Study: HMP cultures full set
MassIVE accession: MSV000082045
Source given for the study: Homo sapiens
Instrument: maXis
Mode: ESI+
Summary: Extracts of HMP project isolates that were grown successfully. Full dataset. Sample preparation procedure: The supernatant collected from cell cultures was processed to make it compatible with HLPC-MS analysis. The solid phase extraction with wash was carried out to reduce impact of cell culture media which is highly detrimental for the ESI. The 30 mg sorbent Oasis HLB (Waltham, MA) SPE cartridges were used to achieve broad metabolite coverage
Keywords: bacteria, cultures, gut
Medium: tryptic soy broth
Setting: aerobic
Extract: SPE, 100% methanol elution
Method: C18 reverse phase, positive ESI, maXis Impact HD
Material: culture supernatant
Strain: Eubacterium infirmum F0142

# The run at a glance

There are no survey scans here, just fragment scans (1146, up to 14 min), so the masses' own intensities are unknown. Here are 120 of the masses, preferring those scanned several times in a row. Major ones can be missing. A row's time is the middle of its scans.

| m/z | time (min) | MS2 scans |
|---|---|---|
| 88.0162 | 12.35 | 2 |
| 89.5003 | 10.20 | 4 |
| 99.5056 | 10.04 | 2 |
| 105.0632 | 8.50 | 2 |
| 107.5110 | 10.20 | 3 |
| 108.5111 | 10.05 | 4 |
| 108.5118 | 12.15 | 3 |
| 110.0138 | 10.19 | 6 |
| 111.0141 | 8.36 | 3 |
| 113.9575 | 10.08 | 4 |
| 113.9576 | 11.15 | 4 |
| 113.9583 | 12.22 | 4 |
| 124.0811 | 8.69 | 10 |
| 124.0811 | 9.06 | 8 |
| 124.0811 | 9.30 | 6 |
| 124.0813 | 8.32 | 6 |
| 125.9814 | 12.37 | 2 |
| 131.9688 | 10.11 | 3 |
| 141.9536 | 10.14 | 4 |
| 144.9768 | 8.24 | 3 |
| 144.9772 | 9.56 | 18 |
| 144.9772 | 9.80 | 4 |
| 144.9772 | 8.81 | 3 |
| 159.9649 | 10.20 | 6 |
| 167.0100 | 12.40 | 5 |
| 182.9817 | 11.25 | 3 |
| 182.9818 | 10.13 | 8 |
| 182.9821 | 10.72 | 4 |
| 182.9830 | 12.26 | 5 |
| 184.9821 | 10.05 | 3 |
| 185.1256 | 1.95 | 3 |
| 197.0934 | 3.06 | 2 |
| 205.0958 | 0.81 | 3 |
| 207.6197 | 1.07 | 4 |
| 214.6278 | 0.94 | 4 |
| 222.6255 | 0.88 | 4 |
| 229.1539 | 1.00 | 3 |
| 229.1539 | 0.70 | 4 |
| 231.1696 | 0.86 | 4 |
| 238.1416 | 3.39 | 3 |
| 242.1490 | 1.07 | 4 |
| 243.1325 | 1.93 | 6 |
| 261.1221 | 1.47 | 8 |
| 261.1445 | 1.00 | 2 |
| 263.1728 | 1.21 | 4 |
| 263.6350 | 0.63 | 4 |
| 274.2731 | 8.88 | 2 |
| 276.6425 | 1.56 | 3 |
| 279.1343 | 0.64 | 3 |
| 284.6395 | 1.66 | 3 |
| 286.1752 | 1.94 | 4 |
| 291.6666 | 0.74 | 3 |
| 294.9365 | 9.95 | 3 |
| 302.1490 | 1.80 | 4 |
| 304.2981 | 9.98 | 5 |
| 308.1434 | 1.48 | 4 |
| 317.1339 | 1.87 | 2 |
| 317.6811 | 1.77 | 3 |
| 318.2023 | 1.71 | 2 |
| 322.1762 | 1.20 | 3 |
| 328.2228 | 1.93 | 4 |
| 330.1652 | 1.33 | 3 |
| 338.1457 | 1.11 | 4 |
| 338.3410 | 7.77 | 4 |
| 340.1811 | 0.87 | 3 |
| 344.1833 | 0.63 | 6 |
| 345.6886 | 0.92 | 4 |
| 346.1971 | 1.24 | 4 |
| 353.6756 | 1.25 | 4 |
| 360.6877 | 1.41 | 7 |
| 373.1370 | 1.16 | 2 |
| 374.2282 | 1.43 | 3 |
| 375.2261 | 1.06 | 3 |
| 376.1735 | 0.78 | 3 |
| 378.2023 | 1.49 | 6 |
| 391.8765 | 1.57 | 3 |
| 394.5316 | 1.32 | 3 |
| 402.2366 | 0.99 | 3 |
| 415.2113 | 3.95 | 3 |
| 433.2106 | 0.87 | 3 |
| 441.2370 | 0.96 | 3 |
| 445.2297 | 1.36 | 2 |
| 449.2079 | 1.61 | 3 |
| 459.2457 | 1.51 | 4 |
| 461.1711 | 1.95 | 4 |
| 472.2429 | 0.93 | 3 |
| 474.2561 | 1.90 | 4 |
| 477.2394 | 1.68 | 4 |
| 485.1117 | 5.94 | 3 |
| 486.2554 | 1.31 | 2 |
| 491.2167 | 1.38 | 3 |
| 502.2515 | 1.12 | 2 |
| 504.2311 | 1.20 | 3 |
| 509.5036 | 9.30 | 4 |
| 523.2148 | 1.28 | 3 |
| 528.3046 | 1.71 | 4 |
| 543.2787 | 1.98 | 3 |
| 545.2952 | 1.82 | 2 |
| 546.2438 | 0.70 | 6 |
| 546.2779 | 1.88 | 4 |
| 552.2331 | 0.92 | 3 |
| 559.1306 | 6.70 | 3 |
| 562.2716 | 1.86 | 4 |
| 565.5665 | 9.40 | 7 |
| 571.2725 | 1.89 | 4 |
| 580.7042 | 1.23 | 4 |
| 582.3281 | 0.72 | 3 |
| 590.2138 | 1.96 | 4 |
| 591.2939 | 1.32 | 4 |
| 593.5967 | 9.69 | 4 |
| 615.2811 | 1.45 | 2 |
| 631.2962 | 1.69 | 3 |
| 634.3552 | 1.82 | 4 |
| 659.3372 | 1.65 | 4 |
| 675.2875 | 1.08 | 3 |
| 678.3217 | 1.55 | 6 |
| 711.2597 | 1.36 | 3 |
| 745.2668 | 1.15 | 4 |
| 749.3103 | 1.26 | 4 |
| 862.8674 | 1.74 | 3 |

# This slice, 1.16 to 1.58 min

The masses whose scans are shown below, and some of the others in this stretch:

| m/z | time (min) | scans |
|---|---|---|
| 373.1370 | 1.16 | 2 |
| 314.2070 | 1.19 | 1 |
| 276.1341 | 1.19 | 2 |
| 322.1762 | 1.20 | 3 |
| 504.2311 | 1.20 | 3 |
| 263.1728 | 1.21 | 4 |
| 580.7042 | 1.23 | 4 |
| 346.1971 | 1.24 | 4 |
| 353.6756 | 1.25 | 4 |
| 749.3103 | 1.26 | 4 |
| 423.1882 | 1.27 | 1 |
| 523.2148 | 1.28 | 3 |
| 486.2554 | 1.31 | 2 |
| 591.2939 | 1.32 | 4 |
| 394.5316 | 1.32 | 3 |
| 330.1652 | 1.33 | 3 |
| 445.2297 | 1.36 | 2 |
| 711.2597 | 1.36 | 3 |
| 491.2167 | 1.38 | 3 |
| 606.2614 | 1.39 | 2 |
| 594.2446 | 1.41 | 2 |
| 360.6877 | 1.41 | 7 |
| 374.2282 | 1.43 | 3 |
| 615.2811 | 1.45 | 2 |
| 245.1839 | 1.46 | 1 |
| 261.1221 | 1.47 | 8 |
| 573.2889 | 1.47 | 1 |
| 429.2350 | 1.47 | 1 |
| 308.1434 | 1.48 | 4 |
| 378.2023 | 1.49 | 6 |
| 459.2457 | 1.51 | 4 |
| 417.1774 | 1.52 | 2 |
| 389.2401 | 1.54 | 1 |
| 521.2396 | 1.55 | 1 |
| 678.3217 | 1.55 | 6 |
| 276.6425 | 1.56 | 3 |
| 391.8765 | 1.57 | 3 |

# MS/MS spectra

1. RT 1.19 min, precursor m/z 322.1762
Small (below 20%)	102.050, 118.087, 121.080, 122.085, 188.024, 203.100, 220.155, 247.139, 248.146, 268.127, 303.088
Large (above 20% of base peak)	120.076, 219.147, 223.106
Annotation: Likely Val-Phe-Gly, CC(C)C(N)C(=O)NC(Cc1ccccc1)C(=O)NCC(=O)O or a close isomer (C16H23N3O4, [M+H]+). (p = 0.77).
Peak formulas, by exact mass:
- m/z 223.106 C11H15N2O3+ (C5H9NO lost)
- m/z 219.147 C13H19N2O+
- m/z 120.076 C3H10N3O2+

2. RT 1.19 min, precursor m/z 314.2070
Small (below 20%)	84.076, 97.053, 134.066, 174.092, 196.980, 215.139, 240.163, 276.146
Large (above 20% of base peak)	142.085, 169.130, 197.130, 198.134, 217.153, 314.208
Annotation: The ion is C15H28N3O4+. This scan alone may not settle the call. Much of the strong signal is not assigned to this ion.

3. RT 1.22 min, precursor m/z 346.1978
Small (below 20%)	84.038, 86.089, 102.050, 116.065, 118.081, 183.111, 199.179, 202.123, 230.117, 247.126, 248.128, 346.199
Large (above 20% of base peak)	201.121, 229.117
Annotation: Ion C15H28N3O6+, likely [M+H]+ of C15H27N3O6; structure open. (p = 0.96).
Peak formulas, by exact mass:
- m/z 346.199 C15H28N3O6+ precursor
- m/z 247.126 C10H19N2O5+ (C5H9NO lost)
- m/z 230.117 C14H16NO2+
- m/z 229.117 C10H17N2O4+
- m/z 201.121 C9H17N2O3+
- m/z 199.179 C11H23N2O+
Structure candidates for C15H27N3O6 [M+H]+, most likely first:
- Val-Glu-Val, CC(C)C(N)C(=O)NC(CCC(=O)O)C(=O)NC(C(=O)O)C(C)C, p=0.10
- Glu-Val-Val, CC(C)C(NC(=O)C(NC(=O)C(N)CCC(=O)O)C(C)C)C(=O)O, p=0.04
- something else, p=0.86

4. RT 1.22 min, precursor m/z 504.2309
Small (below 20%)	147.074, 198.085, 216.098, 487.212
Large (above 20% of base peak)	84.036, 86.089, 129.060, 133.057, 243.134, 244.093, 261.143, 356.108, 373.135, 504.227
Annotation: Best ion formula, uncertain: C20H34N5O10+. (p = 0.59).
Peak formulas, by exact mass:
- m/z 504.227 C20H34N5O10+ precursor
- m/z 373.135 C14H21N4O8+
- m/z 356.108 C14H18N3O8+
- m/z 261.143 C11H21N2O5+
- m/z 244.093 C9H14N3O5+
- m/z 243.134 C11H19N2O4+
- m/z 216.098 C8H14N3O4+

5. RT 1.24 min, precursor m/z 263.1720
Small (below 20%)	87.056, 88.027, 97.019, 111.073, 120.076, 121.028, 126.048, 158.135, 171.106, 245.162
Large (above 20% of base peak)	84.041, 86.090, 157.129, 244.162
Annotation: Low-mass fragments fit 87.056 C3H7N2O+. Formula: undetermined. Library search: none.

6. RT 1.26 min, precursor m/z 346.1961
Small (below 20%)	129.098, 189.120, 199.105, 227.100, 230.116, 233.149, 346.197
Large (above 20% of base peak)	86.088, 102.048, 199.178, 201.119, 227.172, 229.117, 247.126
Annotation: Ion C15H28N3O6+, likely [M+H]+ of C15H27N3O6; structure open.

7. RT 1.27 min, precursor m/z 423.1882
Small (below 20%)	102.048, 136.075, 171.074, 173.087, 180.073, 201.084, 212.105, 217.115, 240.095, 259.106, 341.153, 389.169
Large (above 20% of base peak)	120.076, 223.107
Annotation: Best ion formula, uncertain: C19H27N4O7+. (p = 0.58).
Peak formulas, by exact mass:
- m/z 259.106 C14H15N2O3+
- m/z 223.107 C11H15N2O3+
- m/z 136.075 C8H10NO+
- m/z 120.076 C3H10N3O2+
Structure candidates for C19H26N4O7 [M+H]+, most likely first:
- CC(NC(=O)C(CCC(=O)O)NC(=O)C(N)Cc1ccccc1)C(=O)NCC(=O)O, p=0.04
- CC(N)C(=O)NC(CCC(=O)O)C(=O)NC(Cc1ccccc1)C(=O)NCC(=O)O (in silico), p=0.04
- CC(NC(=O)CCC(NC(=O)CNC(=O)C(N)Cc1ccccc1)C(=O)O)C(=O)O (in silico), p=0.03
- something else, p=0.89

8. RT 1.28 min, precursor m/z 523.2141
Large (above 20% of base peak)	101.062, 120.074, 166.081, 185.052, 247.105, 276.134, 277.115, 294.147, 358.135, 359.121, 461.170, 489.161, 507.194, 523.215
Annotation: Ion C22H31N6O9+, likely [M+H]+ of C22H30N6O9; structure open. This scan alone may not settle the call. (p = 0.86).
Peak formulas, by exact mass:
- m/z 523.215 C22H31N6O9+ precursor
- m/z 507.194 C22H29N5O9+•
- m/z 358.135 C13H20N5O7+
- m/z 276.134 C14H18N3O3+
- m/z 166.081 C4H12N3O4+
Structure candidates for C22H30N6O9 [M+H]+, most likely first:
- NC(=O)CCC(NC(=O)C(CC(=O)O)NC(=O)C(N)CC(N)=O)C(=O)NC(Cc1ccccc1)C(=O)O (in silico), p=0.08
- NC(=O)CCC(NC(=O)C(CC(N)=O)NC(=O)C(N)CC(=O)O)C(=O)NC(Cc1ccccc1)C(=O)O (in silico), p=0.04
- something else, p=0.88

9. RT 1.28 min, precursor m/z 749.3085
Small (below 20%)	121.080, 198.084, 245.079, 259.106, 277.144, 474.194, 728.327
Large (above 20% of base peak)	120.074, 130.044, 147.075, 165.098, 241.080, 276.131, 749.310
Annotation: Ion C32H45N8O13+, likely [M+H]+ of C32H44N8O13; structure open. This scan alone may not settle the call. (p = 0.74).
Peak formulas, by exact mass:
- m/z 749.310 C32H45N8O13+ precursor
- m/z 241.080 C10H13N2O5+
- m/z 165.098 C4H13N4O3+
Structure candidates, most likely first:
- C=C(NC(=O)C(CCC(N)=O)NC(=O)C(N)Cc1ccccc1)C(=O)NC(CCC(=O)O)C(=O)NC(CCC(=O)O)C(=O)NC(CCC(N)=O)C(=O)O as [M+H]+ (in silico), p=0.13
- NC(=O)CCC(NC(=O)C(CCC(=O)O)NC(=O)C(CCC(=O)O)NC(=O)C(CO)NC(=O)C(CCC(N)=O)NC(=O)C(N)Cc1ccccc1)C(=O)O as [M+H-H2O]+, p=0.05
- something else, p=0.82

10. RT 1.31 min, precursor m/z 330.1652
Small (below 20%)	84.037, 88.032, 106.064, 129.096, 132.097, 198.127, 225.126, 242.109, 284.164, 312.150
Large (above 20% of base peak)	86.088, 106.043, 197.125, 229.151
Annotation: Best ion formula, uncertain: C14H24N3O6+. This scan alone may not settle the call.

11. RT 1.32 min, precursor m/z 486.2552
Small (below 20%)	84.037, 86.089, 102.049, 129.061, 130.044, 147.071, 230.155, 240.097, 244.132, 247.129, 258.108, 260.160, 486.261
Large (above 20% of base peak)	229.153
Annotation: Best ion formula, uncertain: C21H36N5O8+. (p = 0.78).
Peak formulas, by exact mass:
- m/z 258.108 C10H16N3O5+
- m/z 240.097 C10H14N3O4+

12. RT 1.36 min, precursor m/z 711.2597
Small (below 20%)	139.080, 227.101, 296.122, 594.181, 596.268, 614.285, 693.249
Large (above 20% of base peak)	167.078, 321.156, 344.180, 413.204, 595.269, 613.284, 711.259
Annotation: Neutral losses: H2O to 693.249, H3PO4 to 613.284. Formula: undetermined. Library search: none.

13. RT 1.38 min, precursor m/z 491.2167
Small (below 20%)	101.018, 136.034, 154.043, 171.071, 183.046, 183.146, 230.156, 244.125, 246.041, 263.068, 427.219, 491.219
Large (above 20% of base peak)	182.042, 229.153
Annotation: Ion C20H35N4O8S+, likely [M+H]+ of C20H34N4O8S; structure open. (p = 0.92).
Peak formulas, by exact mass:
- m/z 491.219 C20H35N4O8S+ precursor
- m/z 229.153 C11H21N2O3+
- m/z 101.018 C3H5N2S+

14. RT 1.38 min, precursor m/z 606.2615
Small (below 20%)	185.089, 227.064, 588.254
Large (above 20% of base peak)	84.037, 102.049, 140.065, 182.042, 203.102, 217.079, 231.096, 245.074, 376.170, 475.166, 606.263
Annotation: Ion C24H40N5O13+, likely [M+H]+ of C24H39N5O13; structure open. (p = 0.94).
Peak formulas, by exact mass:
- m/z 606.263 C24H40N5O13+ precursor
- m/z 588.254 C24H38N5O12+ (H2O lost)
- m/z 376.170 C15H26N3O8+
- m/z 231.096 C9H15N2O5+
- m/z 217.079 C6H11N5O4+•
- m/z 203.102 C8H15N2O4+
- m/z 185.089 C6H11N5O2+•

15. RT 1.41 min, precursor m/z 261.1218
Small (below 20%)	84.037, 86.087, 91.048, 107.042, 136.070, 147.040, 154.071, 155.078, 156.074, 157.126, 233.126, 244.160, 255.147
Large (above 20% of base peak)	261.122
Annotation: Best ion formula, uncertain: C14H17N2O3+. This scan alone may not settle the call.

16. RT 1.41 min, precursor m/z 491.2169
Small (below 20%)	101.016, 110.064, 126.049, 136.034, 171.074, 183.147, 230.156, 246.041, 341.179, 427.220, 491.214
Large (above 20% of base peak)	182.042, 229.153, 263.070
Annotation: Ion C20H35N4O8S+, likely [M+H]+ of C20H34N4O8S; structure open. (p = 0.91). Class: Polypeptides.
Peak formulas, by exact mass:
- m/z 491.214 C20H35N4O8S+ precursor
- m/z 246.041 C9H12NO5S+
- m/z 229.153 C11H21N2O3+

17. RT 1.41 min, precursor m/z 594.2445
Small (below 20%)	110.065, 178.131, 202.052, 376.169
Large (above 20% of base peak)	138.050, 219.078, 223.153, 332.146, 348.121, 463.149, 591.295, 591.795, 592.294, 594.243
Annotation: Ion C23H40N5O11S+, likely [M+H]+ of C23H39N5O11S; structure open. This scan alone may not settle the call. (p = 0.91).
Peak formulas, by exact mass:
- m/z 594.243 C23H40N5O11S+ precursor
- m/z 348.121 C13H22N3O6S+

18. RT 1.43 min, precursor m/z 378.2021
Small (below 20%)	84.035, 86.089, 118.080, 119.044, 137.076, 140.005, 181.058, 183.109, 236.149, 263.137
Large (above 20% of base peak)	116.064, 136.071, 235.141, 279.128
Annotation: Ion C19H28N3O5+, likely [M+H]+ of C19H27N3O5; structure open. (p = 0.95).
Peak formulas, by exact mass:
- m/z 263.137 C14H19N2O3+
- m/z 236.149 C10H22NO5+
- m/z 136.071 C3H10N3O3+
- m/z 119.044 C3H7N2O3+
Structure candidates for C19H27N3O5 [M+H]+, most likely first:
- Tyr-Val-Pro, CC(C)C(NC(=O)C(N)Cc1ccc(O)cc1)C(=O)N1CCCC1C(=O)O, p=0.14
- Val-Tyr-Pro, CC(C)C(N)C(=O)NC(Cc1ccc(O)cc1)C(=O)N1CCCC1C(=O)O, p=0.07
- something else, p=0.79

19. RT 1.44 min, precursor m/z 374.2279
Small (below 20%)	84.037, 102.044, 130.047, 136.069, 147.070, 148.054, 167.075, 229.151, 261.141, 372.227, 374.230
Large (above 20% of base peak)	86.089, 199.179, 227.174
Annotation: Ion C17H32N3O6+, likely [M+H]+ of C17H31N3O6; structure open. Much of the strong signal is not assigned to this ion.

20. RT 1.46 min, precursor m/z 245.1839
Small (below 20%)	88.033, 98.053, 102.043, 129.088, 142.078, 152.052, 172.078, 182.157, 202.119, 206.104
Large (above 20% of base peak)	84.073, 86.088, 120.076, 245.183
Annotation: Best ion formula, uncertain: C12H25N2O3+. This scan alone may not settle the call. Much of the strong signal is not assigned to this ion.

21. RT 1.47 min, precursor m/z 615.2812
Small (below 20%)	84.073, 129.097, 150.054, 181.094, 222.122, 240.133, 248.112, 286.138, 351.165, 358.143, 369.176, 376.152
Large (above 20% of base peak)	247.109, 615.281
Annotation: Ion C26H43N6O9S+, likely [M+H]+ of C26H42N6O9S; structure open. (p = 0.93).
Peak formulas, by exact mass:
- m/z 615.281 C26H43N6O9S+ precursor
- m/z 369.176 C16H25N4O6+
- m/z 240.133 C11H18N3O3+
- m/z 181.094 C4H13N4O4+
- m/z 150.054 C8H8NO2+
Structure candidates for C26H42N6O9S [M+H]+, most likely first:
- CSCCC(NC(=O)C1CCCN1C(=O)C(CCC(=O)O)NC(=O)C(CCCCN)NC(=O)C1CCC(=O)N1)C(=O)O (in silico), p=0.23
- something else, p=0.77

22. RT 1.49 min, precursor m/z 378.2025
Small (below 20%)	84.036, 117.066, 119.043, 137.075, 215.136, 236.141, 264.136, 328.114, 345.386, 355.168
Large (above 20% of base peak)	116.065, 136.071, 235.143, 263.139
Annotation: Ion C19H28N3O5+, likely [M+H]+ of C19H27N3O5; structure open. (p = 0.97). Class: Carboxylic acids and derivatives.
Peak formulas, by exact mass:
- m/z 264.136 C18H18NO+
- m/z 263.139 C14H19N2O3+
- m/z 236.141 C17H18N+
- m/z 235.143 C13H19N2O2+
- m/z 136.071 C3H10N3O3+
Structure candidates for C19H27N3O5 [M+H]+, most likely first:
- Tyr-Val-Pro, CC(C)C(NC(=O)C(N)Cc1ccc(O)cc1)C(=O)N1CCCC1C(=O)O, p=0.15
- Val-Tyr-Pro, CC(C)C(N)C(=O)NC(Cc1ccc(O)cc1)C(=O)N1CCCC1C(=O)O, p=0.07
- something else, p=0.78

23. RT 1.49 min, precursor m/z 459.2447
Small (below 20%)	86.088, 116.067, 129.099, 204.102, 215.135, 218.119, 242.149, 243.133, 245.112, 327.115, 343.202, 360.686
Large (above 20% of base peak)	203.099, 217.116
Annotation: Ion C20H35N4O8+, likely [M+H]+ of C20H34N4O8; structure open. This scan alone may not settle the call. (p = 0.92).
Peak formulas, by exact mass:
- m/z 245.112 C10H17N2O5+
- m/z 217.116 C9H17N2O4+
Structure candidates for C20H34N4O8 [M+H]+, most likely first:
- CCC(C)C(NC(=O)C(N)CCC(=O)O)C(=O)N1CCCC1C(=O)NC(C(=O)O)C(C)O (in silico), p=0.08
- CC(C)CC(NC(=O)C(N)CCC(=O)O)C(=O)N1CCCC1C(=O)NC(C(=O)O)C(C)O (in silico), p=0.05
- something else, p=0.87

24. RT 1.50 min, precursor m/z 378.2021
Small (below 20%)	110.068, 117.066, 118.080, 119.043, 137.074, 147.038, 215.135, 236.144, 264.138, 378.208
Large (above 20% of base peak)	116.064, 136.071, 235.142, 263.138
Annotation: Ion C19H28N3O5+, likely [M+H]+ of C19H27N3O5; structure open. (p = 0.97).
Peak formulas, by exact mass:
- m/z 264.138 C18H18NO+
- m/z 263.138 C14H19N2O3+
- m/z 235.142 C13H19N2O2+
- m/z 136.071 C3H10N3O3+
Structure candidates for C19H27N3O5 [M+H]+, most likely first:
- Tyr-Val-Pro, CC(C)C(NC(=O)C(N)Cc1ccc(O)cc1)C(=O)N1CCCC1C(=O)O, p=0.15
- Val-Tyr-Pro, CC(C)C(N)C(=O)NC(Cc1ccc(O)cc1)C(=O)N1CCCC1C(=O)O, p=0.07
- something else, p=0.78

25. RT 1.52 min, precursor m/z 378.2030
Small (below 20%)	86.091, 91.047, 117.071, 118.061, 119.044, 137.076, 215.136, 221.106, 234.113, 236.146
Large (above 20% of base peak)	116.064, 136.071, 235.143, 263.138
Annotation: Ion C19H28N3O5+, likely [M+H]+ of C19H27N3O5; structure open. (p = 0.97).
Peak formulas, by exact mass:
- m/z 263.138 C14H19N2O3+
- m/z 235.143 C13H19N2O2+
- m/z 136.071 C3H10N3O3+
- m/z 119.044 C3H7N2O3+
Structure candidates for C19H27N3O5 [M+H]+, most likely first:
- Tyr-Val-Pro, CC(C)C(NC(=O)C(N)Cc1ccc(O)cc1)C(=O)N1CCCC1C(=O)O, p=0.15
- Val-Tyr-Pro, CC(C)C(N)C(=O)NC(Cc1ccc(O)cc1)C(=O)N1CCCC1C(=O)O, p=0.07
- something else, p=0.78

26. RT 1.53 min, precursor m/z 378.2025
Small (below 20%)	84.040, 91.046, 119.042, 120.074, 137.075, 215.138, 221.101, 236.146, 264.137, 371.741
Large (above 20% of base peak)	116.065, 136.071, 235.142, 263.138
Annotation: Ion C19H28N3O5+, likely [M+H]+ of C19H27N3O5; structure open. (p = 0.97).
Peak formulas, by exact mass:
- m/z 263.138 C14H19N2O3+
- m/z 235.142 C13H19N2O2+
- m/z 215.138 C10H19N2O3+
- m/z 136.071 C3H10N3O3+
Structure candidates for C19H27N3O5 [M+H]+, most likely first:
- Tyr-Val-Pro, CC(C)C(NC(=O)C(N)Cc1ccc(O)cc1)C(=O)N1CCCC1C(=O)O, p=0.15
- Val-Tyr-Pro, CC(C)C(N)C(=O)NC(Cc1ccc(O)cc1)C(=O)N1CCCC1C(=O)O, p=0.07
- something else, p=0.78

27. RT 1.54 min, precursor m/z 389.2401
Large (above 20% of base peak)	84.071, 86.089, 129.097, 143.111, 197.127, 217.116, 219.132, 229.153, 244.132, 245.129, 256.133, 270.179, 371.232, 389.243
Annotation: Best ion formula, uncertain: C17H33N4O6+. This scan alone may not settle the call.

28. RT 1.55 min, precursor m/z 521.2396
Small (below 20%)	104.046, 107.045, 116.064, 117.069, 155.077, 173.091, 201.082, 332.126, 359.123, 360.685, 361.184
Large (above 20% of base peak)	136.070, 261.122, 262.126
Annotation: The ion is C28H33N4O6+. This scan alone may not settle the call. (p = 0.96).
Peak formulas, by exact mass:
- m/z 361.184 C18H25N4O4+
- m/z 359.123 C18H19N2O6+
- m/z 261.122 C14H17N2O3+
- m/z 173.091 C7H13N2O3+
- m/z 117.069 C9H9+
- m/z 107.045 C2H7N2O3+

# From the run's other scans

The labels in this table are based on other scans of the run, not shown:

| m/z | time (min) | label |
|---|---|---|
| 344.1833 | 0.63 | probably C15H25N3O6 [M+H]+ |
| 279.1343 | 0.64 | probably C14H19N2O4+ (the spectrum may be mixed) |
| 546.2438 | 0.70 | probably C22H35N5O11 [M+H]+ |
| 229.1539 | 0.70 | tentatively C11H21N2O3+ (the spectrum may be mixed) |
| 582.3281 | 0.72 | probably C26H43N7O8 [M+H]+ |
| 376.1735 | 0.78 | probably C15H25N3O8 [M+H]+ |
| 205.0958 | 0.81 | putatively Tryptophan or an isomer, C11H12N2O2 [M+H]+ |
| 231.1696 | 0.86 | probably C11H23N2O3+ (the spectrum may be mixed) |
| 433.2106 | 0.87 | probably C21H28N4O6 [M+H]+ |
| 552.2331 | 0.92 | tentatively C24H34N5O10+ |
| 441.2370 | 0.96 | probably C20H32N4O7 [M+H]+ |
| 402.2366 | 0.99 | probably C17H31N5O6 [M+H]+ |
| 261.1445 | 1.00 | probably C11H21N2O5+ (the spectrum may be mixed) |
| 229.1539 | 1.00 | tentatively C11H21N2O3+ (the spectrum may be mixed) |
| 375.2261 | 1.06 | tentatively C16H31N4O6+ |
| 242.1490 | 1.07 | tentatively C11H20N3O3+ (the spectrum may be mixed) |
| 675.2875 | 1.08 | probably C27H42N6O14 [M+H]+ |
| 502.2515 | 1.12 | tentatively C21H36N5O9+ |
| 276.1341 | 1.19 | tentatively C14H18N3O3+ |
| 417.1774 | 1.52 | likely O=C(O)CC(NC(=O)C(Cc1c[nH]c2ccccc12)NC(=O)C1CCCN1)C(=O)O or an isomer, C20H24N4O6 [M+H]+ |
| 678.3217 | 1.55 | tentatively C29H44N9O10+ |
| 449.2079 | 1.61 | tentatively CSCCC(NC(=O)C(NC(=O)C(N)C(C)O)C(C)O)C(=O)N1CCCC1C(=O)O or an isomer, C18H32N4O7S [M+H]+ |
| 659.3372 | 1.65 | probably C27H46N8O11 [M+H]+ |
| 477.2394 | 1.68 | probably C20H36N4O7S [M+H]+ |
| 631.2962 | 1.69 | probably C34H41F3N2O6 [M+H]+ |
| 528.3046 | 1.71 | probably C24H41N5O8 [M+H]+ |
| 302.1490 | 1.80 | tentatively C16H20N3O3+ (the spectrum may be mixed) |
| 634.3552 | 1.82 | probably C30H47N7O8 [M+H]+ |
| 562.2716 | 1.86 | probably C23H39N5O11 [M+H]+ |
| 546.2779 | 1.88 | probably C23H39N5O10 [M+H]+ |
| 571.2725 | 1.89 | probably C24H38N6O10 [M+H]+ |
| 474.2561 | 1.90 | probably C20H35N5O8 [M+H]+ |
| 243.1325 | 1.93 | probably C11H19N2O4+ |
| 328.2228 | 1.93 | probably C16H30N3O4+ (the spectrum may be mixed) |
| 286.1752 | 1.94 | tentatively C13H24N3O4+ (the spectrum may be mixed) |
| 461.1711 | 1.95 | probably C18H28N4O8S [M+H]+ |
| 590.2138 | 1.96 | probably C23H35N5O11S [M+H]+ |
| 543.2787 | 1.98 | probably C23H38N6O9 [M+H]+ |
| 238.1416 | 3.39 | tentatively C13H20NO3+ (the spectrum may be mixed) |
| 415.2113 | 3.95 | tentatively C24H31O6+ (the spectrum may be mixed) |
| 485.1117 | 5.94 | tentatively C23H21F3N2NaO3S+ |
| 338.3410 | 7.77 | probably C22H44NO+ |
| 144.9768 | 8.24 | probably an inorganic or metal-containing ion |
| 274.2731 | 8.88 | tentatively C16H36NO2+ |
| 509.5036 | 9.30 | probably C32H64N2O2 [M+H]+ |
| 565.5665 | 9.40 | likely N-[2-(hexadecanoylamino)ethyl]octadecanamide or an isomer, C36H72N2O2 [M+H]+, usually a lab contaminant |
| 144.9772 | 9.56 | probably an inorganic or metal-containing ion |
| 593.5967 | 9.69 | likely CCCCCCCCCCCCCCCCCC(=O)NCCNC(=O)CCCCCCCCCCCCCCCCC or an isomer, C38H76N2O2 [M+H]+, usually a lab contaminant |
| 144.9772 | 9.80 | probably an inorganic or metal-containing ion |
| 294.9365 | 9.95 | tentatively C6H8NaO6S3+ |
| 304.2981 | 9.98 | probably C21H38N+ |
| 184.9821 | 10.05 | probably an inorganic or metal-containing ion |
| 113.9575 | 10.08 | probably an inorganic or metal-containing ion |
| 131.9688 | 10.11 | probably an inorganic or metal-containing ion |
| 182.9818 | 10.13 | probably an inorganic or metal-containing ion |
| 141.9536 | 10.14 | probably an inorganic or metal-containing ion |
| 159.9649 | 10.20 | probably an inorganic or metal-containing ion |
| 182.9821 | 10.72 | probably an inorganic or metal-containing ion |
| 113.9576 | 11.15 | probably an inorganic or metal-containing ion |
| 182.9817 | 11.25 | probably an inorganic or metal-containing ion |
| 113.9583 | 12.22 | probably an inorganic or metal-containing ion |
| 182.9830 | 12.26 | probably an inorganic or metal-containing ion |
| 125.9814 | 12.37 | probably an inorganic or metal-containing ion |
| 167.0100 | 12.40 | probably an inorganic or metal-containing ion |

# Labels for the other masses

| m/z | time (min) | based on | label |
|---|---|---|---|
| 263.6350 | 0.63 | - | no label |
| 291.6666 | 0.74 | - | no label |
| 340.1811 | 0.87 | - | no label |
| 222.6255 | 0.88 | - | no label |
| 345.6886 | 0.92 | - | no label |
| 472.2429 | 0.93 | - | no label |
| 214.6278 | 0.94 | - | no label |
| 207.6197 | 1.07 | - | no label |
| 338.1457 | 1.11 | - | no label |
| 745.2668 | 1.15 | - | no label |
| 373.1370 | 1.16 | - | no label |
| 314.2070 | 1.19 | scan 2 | probably C15H28N3O4+ (the spectrum may be mixed) |
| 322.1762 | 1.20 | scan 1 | likely Val-Phe-Gly or an isomer, C16H23N3O4 [M+H]+ |
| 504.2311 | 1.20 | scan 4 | tentatively C20H34N5O10+ |
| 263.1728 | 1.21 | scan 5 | no label |
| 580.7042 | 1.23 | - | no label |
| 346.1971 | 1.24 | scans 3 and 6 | probably C15H27N3O6 [M+H]+ |
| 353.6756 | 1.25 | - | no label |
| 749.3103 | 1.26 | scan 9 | probably C32H44N8O13 [M+H]+ |
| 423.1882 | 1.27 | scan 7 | tentatively C19H27N4O7+ |
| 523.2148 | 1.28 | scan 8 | probably C22H30N6O9 [M+H]+ |
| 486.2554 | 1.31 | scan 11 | tentatively C21H36N5O8+ |
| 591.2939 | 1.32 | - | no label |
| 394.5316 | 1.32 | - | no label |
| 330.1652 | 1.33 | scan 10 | tentatively C14H24N3O6+ |
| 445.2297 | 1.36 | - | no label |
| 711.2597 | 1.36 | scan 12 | no label |
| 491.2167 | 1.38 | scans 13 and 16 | probably C20H34N4O8S [M+H]+ |
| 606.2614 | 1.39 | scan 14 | probably C24H39N5O13 [M+H]+ |
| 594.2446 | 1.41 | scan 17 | probably C23H39N5O11S [M+H]+ |
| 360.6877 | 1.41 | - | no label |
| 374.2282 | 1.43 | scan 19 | probably C17H31N3O6 [M+H]+ (the spectrum may be mixed) |
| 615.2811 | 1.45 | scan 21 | probably C26H42N6O9S [M+H]+ |
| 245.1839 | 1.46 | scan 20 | tentatively C12H25N2O3+ (the spectrum may be mixed) |
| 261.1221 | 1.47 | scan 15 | tentatively C14H17N2O3+ |
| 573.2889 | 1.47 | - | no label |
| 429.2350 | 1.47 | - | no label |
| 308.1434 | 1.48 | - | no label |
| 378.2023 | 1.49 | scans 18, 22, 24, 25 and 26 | probably C19H27N3O5 [M+H]+ |
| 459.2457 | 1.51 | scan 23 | probably C20H34N4O8 [M+H]+ |
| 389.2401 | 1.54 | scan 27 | tentatively C17H33N4O6+ |
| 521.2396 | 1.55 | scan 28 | probably C28H33N4O6+ |
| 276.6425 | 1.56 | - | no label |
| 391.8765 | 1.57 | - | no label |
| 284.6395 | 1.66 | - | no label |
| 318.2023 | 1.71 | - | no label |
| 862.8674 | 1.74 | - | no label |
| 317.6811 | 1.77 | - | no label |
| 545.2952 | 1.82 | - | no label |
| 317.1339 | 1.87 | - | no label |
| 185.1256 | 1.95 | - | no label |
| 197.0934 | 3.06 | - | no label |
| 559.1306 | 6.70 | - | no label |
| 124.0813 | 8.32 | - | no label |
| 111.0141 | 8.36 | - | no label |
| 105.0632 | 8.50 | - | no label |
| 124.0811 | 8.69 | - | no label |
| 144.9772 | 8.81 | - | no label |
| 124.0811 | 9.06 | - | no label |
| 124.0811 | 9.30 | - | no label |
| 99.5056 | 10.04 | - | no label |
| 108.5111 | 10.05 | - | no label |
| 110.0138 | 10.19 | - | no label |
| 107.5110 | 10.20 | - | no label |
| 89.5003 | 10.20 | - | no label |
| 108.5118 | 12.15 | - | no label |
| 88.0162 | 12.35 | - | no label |